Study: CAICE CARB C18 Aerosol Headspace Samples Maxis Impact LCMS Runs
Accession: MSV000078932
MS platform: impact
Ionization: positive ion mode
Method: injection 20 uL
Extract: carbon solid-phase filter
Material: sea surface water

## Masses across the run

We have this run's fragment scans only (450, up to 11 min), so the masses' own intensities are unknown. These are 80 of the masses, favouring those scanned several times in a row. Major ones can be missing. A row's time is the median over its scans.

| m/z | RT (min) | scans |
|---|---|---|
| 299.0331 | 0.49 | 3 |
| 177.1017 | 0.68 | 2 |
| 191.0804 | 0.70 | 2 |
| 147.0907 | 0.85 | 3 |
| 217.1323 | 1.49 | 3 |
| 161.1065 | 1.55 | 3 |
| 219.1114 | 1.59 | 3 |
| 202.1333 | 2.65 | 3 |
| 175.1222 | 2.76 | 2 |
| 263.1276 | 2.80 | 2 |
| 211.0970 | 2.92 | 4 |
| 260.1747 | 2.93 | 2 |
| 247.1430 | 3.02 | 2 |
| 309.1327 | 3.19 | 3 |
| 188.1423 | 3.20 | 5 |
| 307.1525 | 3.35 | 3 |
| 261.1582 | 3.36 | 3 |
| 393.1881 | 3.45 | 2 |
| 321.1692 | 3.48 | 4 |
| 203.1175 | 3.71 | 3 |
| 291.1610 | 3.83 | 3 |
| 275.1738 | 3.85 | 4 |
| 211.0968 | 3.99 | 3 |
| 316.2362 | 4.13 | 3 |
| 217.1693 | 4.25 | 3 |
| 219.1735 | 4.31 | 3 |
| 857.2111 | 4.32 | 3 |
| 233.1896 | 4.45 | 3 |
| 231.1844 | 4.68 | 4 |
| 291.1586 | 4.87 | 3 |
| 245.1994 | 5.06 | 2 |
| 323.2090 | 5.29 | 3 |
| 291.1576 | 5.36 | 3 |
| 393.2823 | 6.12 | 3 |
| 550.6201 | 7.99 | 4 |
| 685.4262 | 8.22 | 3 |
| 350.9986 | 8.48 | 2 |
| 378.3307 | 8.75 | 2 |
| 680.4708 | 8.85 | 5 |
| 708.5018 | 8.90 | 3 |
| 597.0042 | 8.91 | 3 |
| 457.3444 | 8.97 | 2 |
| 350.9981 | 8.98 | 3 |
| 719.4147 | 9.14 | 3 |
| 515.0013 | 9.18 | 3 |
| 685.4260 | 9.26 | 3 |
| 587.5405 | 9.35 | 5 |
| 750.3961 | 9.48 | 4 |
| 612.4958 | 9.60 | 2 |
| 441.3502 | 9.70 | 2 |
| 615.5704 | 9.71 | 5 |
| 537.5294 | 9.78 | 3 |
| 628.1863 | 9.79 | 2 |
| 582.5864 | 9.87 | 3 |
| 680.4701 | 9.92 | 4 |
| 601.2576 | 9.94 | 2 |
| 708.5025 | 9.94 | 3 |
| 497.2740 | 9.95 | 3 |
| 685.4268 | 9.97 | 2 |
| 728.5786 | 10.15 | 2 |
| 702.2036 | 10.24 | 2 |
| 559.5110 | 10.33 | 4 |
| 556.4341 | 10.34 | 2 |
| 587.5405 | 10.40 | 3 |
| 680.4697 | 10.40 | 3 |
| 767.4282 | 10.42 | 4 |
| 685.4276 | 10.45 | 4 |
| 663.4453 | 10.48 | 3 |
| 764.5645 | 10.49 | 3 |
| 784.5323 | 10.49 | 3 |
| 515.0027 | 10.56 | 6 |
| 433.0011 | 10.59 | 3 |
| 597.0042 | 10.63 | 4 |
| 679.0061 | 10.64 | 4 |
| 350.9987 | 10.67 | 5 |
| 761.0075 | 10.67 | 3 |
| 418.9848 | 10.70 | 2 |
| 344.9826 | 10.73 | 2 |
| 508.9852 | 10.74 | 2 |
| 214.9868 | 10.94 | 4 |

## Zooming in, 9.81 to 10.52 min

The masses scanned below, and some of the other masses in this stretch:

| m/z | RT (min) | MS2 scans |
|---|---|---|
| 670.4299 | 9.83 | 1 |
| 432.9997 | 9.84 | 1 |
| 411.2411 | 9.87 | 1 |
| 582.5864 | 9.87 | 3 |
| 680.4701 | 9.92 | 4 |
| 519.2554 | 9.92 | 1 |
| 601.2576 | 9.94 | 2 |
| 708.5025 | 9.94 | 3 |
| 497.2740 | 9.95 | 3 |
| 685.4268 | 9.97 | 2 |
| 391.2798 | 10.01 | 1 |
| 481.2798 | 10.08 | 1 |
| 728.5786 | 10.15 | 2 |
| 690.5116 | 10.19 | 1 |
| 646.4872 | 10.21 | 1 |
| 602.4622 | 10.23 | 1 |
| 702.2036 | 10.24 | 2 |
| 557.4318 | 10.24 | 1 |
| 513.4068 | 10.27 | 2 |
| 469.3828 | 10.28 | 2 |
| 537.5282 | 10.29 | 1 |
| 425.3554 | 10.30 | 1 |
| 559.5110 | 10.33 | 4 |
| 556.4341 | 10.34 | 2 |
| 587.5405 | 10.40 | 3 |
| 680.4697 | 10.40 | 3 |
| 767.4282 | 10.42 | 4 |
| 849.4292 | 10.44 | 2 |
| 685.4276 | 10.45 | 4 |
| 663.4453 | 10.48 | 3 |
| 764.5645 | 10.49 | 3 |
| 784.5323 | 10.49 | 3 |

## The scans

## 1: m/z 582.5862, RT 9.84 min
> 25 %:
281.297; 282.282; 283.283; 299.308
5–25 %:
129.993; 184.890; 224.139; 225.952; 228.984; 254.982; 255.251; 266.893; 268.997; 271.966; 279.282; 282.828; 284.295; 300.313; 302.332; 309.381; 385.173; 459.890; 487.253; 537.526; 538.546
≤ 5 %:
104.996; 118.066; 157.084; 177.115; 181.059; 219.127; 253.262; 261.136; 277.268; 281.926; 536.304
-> Tentatively N-[2-(hexadecanoylamino)ethyl]octadecanamide, CCCCCCCCCCCCCCCCCC(=O)NCCNC(=O)CCCCCCCCCCCCCCC or a related isomer (C36H72N2O2, [M+NH4]+). This scan alone may not settle the call. (p = 0.63).
Annotated peaks: 118.066 = C8H8N+; 253.262 = C16H33N2+; 279.282 = C18H35N2+; 281.297 = C18H37N2+; 282.282 = C18H36NO+; 284.295 = C18H38NO+; 299.308 = C18H39N2O+

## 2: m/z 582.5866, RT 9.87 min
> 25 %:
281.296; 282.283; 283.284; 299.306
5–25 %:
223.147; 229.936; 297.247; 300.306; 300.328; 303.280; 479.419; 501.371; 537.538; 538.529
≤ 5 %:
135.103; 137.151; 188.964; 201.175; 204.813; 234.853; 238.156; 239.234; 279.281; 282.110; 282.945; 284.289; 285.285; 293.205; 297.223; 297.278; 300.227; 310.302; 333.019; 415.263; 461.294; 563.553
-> Tentative composition C36H76N3O2+. This scan alone may not settle the call.

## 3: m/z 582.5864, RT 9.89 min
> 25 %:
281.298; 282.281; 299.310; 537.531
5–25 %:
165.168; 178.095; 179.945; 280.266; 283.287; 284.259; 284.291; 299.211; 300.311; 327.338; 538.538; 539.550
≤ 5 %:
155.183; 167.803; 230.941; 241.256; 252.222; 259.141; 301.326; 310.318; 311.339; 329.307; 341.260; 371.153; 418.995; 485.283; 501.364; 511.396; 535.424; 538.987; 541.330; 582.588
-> Tentatively N-[2-(hexadecanoylamino)ethyl]octadecanamide, CCCCCCCCCCCCCCCCCC(=O)NCCNC(=O)CCCCCCCCCCCCCCC or a related isomer (C36H72N2O2, [M+NH4]+). (p = 0.70).
Annotated peaks: 280.266 = C18H34NO+; 281.298 = C18H37N2+; 282.281 = C18H36NO+; 284.259 = C17H34NO2+; 311.339 = C20H43N2+; 327.338 = C20H43N2O+; 537.531 = C34H69N2O2+ loss of C2H7N; 539.550 = C34H71N2O2+ loss of C2H5N; 582.588 = C36H76N3O2+ precursor

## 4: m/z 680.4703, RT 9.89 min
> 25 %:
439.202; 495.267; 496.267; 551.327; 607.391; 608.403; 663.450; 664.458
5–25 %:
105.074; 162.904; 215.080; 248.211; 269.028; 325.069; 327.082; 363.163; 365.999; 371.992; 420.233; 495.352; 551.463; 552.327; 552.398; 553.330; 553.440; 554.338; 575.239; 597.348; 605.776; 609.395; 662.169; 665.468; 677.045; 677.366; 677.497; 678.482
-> Tentative composition C42H67NO4P+. (p = 0.84). Likely class: Organic phosphoric acids and derivatives. This scan alone may not settle the call.
Annotated peaks: 420.233 = C23H35NO4P+; 439.202 = C26H32O4P+; 495.267 = C30H40O4P+; 496.267 = C29H39NO4P+; 551.327 = C34H48O4P+; 552.327 = C33H47NO4P+; 554.338 = C33H49NO4P+; 607.391 = C38H56O4P+ loss of C4H11N; 663.450 = C42H64O4P+ loss of NH3

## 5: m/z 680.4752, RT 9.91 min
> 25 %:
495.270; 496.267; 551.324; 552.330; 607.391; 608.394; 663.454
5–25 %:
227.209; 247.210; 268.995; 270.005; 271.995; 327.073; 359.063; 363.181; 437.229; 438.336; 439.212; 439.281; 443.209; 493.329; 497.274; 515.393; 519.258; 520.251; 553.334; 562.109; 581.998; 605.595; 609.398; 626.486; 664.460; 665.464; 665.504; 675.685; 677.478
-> Tentative composition C42H67NO4P+. (p = 0.86). Likely class: Organic phosphoric acids and derivatives.
Annotated peaks: 437.229 = C27H34O3P+; 495.270 = C30H40O4P+; 496.267 = C29H39NO4P+; 551.324 = C34H48O4P+; 607.391 = C38H56O4P+ loss of C4H11N; 663.454 = C42H64O4P+ loss of NH3

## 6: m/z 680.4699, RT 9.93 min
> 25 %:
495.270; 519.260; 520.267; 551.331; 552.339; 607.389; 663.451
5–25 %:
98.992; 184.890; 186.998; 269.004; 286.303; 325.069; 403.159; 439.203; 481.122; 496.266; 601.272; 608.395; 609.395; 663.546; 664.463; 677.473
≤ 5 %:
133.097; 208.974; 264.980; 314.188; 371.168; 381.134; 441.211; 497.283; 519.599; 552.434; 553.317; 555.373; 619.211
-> Tentative composition C42H67NO4P+. (p = 0.84). Likely class: Organic phosphoric acids and derivatives. This scan alone may not settle the call.
Annotated peaks: 439.203 = C26H32O4P+; 495.270 = C30H40O4P+; 496.266 = C29H39NO4P+; 497.283 = C30H42O4P+; 551.331 = C34H48O4P+; 607.389 = C38H56O4P+ loss of C4H11N; 663.451 = C42H64O4P+ loss of NH3

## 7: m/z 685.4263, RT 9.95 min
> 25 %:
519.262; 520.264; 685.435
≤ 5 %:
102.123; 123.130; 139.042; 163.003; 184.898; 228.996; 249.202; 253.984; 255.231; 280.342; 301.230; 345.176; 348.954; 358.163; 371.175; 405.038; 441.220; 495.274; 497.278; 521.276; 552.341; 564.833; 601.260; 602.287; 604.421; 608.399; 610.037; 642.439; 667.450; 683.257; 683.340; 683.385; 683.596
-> Tentatively Tris(2,4-di-tert-butylphenyl)phosphate, CC(C)(C)c1ccc(OP(=O)(Oc2ccc(C(C)(C)C)cc2C(C)(C)C)Oc2ccc(C(C)(C)C)cc2C(C)(C)C)c(C(C)(C)C)c1 (C42H63O4P, [M+Na]+). Another ion of the same compound would help confirm this. (p = 0.67)

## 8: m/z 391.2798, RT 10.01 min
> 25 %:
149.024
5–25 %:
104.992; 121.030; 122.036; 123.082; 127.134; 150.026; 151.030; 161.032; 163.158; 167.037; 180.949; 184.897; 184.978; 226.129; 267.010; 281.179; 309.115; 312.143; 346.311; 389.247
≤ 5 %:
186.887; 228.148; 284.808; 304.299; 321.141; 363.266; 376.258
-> C24H39O4+; most likely C24H38O4 as [M+H]+. No structure assigned. (p = 0.89). Likely class: Benzene and substituted derivatives.
Annotated peaks: 121.030 = C7H5O2+; 123.082 = C8H11O+; 149.024 = C8H5O3+

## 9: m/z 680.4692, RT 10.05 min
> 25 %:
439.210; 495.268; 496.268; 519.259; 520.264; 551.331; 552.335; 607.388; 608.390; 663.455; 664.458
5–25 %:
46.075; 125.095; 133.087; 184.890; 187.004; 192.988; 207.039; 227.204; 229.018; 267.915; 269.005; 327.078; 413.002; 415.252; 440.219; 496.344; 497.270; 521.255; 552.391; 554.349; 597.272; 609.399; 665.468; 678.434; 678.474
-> Elutes with scan 7, and together they fit one molecule, C42H63O4P, as [M+Na]+ there and [M+NH4]+ here. So this ion is probably C42H67NO4P+.
Annotated peaks: 125.095 = C8H13O+; 495.268 = C30H40O4P+; 551.331 = C34H48O4P+; 607.388 = C38H56O4P+ loss of C4H11N; 608.390 = C37H55NO4P+ loss of C5H12; 663.455 = C42H64O4P+ loss of NH3

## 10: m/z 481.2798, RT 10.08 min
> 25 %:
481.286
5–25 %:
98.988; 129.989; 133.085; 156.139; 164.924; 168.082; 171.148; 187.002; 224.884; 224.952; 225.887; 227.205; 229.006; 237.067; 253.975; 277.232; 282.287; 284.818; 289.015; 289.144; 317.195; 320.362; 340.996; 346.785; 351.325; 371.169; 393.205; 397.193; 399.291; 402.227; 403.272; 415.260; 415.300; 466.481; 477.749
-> Tentative composition C30H38N2NaO2+. Another ion of the same compound would help confirm this.

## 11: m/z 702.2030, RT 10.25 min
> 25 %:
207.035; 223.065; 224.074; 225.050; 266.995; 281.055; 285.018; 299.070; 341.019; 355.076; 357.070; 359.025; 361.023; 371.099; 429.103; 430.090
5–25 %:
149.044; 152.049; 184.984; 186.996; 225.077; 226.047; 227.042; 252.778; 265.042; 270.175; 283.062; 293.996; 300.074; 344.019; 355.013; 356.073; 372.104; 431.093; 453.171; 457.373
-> Likely siloxane background ion. This scan alone may not settle the call. (p = 0.93)

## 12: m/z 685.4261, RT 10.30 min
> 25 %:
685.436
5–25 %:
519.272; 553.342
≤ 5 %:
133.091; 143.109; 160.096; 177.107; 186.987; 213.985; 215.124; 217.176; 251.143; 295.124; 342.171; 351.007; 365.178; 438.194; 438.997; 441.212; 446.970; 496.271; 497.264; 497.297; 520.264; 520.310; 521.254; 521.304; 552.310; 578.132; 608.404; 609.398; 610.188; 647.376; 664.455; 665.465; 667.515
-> Tentative composition C42H63NaO4P+. Another ion of the same compound would help confirm this.

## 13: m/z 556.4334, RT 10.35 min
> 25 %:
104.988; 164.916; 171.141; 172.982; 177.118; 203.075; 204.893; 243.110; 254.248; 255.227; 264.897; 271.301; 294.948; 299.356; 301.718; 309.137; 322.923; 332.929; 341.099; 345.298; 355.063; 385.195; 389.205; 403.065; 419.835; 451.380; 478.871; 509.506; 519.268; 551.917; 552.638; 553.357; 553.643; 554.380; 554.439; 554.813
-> Tentative composition C28H62NO9+. This scan alone may not settle the call. Some main peaks are unassigned, so the spectrum may be mixed.

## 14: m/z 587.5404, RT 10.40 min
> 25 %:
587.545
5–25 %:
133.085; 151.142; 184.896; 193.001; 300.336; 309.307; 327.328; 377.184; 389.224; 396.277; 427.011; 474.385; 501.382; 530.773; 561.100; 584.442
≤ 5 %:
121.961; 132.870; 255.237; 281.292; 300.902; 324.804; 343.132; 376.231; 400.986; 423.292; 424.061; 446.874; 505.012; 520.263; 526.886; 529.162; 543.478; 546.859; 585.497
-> Tentative composition C36H72N2NaO2+. Another ion of the same compound would help confirm this.

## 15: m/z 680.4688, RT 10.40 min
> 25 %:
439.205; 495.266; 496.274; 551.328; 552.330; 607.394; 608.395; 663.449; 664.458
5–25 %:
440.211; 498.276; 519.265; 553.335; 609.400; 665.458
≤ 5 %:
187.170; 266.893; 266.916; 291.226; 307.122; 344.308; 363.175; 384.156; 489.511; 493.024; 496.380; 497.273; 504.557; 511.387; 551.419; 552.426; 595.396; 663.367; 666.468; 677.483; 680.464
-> Tentative composition C42H67NO4P+. (p = 0.63).
Annotated peaks: 439.205 = C26H32O4P+; 495.266 = C30H40O4P+; 498.276 = C29H41NO4P+; 551.328 = C34H48O4P+; 607.394 = C38H56O4P+ loss of C4H11N; 663.449 = C42H64O4P+ loss of NH3

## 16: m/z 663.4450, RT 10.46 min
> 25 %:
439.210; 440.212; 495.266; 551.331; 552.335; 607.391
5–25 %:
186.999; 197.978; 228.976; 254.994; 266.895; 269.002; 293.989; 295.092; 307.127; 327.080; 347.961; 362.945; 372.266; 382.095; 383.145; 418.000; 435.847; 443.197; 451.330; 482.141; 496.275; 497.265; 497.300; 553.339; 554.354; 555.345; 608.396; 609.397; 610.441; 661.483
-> Tentative composition C42H64O4P+. This scan alone may not settle the call. (p = 0.87).
Candidates for C42H63O4P [M+H]+, with the chance of each: 35% Tris(2,4-di-tert-butylphenyl)phosphate, CC(C)(C)c1ccc(OP(=O)(Oc2ccc(C(C)(C)C)cc2C(C)(C)C)Oc2ccc(C(C)(C)C)cc2C(C)(C)C)c(C(C)(C)C)c1; 6% tris(2,6-ditert-butylphenyl) phosphate, CC(C)(C)c1cccc(C(C)(C)C)c1OP(=O)(Oc1c(C(C)(C)C)cccc1C(C)(C)C)Oc1c(C(C)(C)C)cccc1C(C)(C)C; 3% tris(2,5-ditert-butylphenyl) phosphate, CC(C)(C)c1ccc(C(C)(C)C)c(OP(=O)(Oc2cc(C(C)(C)C)ccc2C(C)(C)C)Oc2cc(C(C)(C)C)ccc2C(C)(C)C)c1; 56% not listed
Annotated peaks: 383.145 = C22H24O4P+; 451.330 = C27H48O3P+; 495.266 = C30H40O4P+; 551.331 = C34H48O4P+; 607.391 = C38H56O4P+ loss of C4H8

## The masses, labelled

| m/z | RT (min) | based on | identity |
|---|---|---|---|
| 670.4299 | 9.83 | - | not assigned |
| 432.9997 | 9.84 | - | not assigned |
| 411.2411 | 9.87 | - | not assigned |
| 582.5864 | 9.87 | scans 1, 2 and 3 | tentatively N-[2-(hexadecanoylamino)ethyl]octadecanamide or an isomer, C36H72N2O2 [M+NH4]+, usually a lab contaminant |
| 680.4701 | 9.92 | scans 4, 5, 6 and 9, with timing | probably [M+NH4]+ of the molecule that gives 685.4268 (tentatively Tris(2,4-di-tert-butylphenyl)phosphate), usually a lab contaminant |
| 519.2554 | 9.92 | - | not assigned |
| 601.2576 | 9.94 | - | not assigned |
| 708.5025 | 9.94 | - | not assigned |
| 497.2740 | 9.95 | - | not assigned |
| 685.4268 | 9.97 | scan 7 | tentatively Tris(2,4-di-tert-butylphenyl)phosphate, C42H63O4P [M+Na]+, usually a lab contaminant |
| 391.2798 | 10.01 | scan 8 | probably C24H38O4 [M+H]+ |
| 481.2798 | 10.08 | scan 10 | tentatively C30H38N2NaO2+ |
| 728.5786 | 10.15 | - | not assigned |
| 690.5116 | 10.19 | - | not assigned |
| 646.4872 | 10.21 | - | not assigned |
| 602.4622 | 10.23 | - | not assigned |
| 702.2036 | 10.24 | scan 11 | probably a siloxane background ion |
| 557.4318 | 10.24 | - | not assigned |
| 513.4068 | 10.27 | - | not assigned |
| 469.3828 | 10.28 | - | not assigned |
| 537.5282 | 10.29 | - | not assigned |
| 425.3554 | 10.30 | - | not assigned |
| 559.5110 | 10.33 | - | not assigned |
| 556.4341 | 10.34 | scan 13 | tentatively C28H62NO9+ (the spectrum may be mixed) |
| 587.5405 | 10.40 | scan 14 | tentatively C36H72N2NaO2+ |
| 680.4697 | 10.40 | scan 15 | tentatively C42H67NO4P+ |
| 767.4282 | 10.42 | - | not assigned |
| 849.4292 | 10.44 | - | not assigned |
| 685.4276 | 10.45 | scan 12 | tentatively C42H63NaO4P+ |
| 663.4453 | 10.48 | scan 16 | tentatively C42H64O4P+ |
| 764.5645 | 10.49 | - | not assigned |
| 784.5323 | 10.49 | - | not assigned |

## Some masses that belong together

- At 9.97 min, 2 masses probably come from one molecule, tentatively Tris(2,4-di-tert-butylphenyl)phosphate (C42H63O4P), usually a lab contaminant: 685.4268 [M+Na]+ and 680.4701 [M+NH4]+.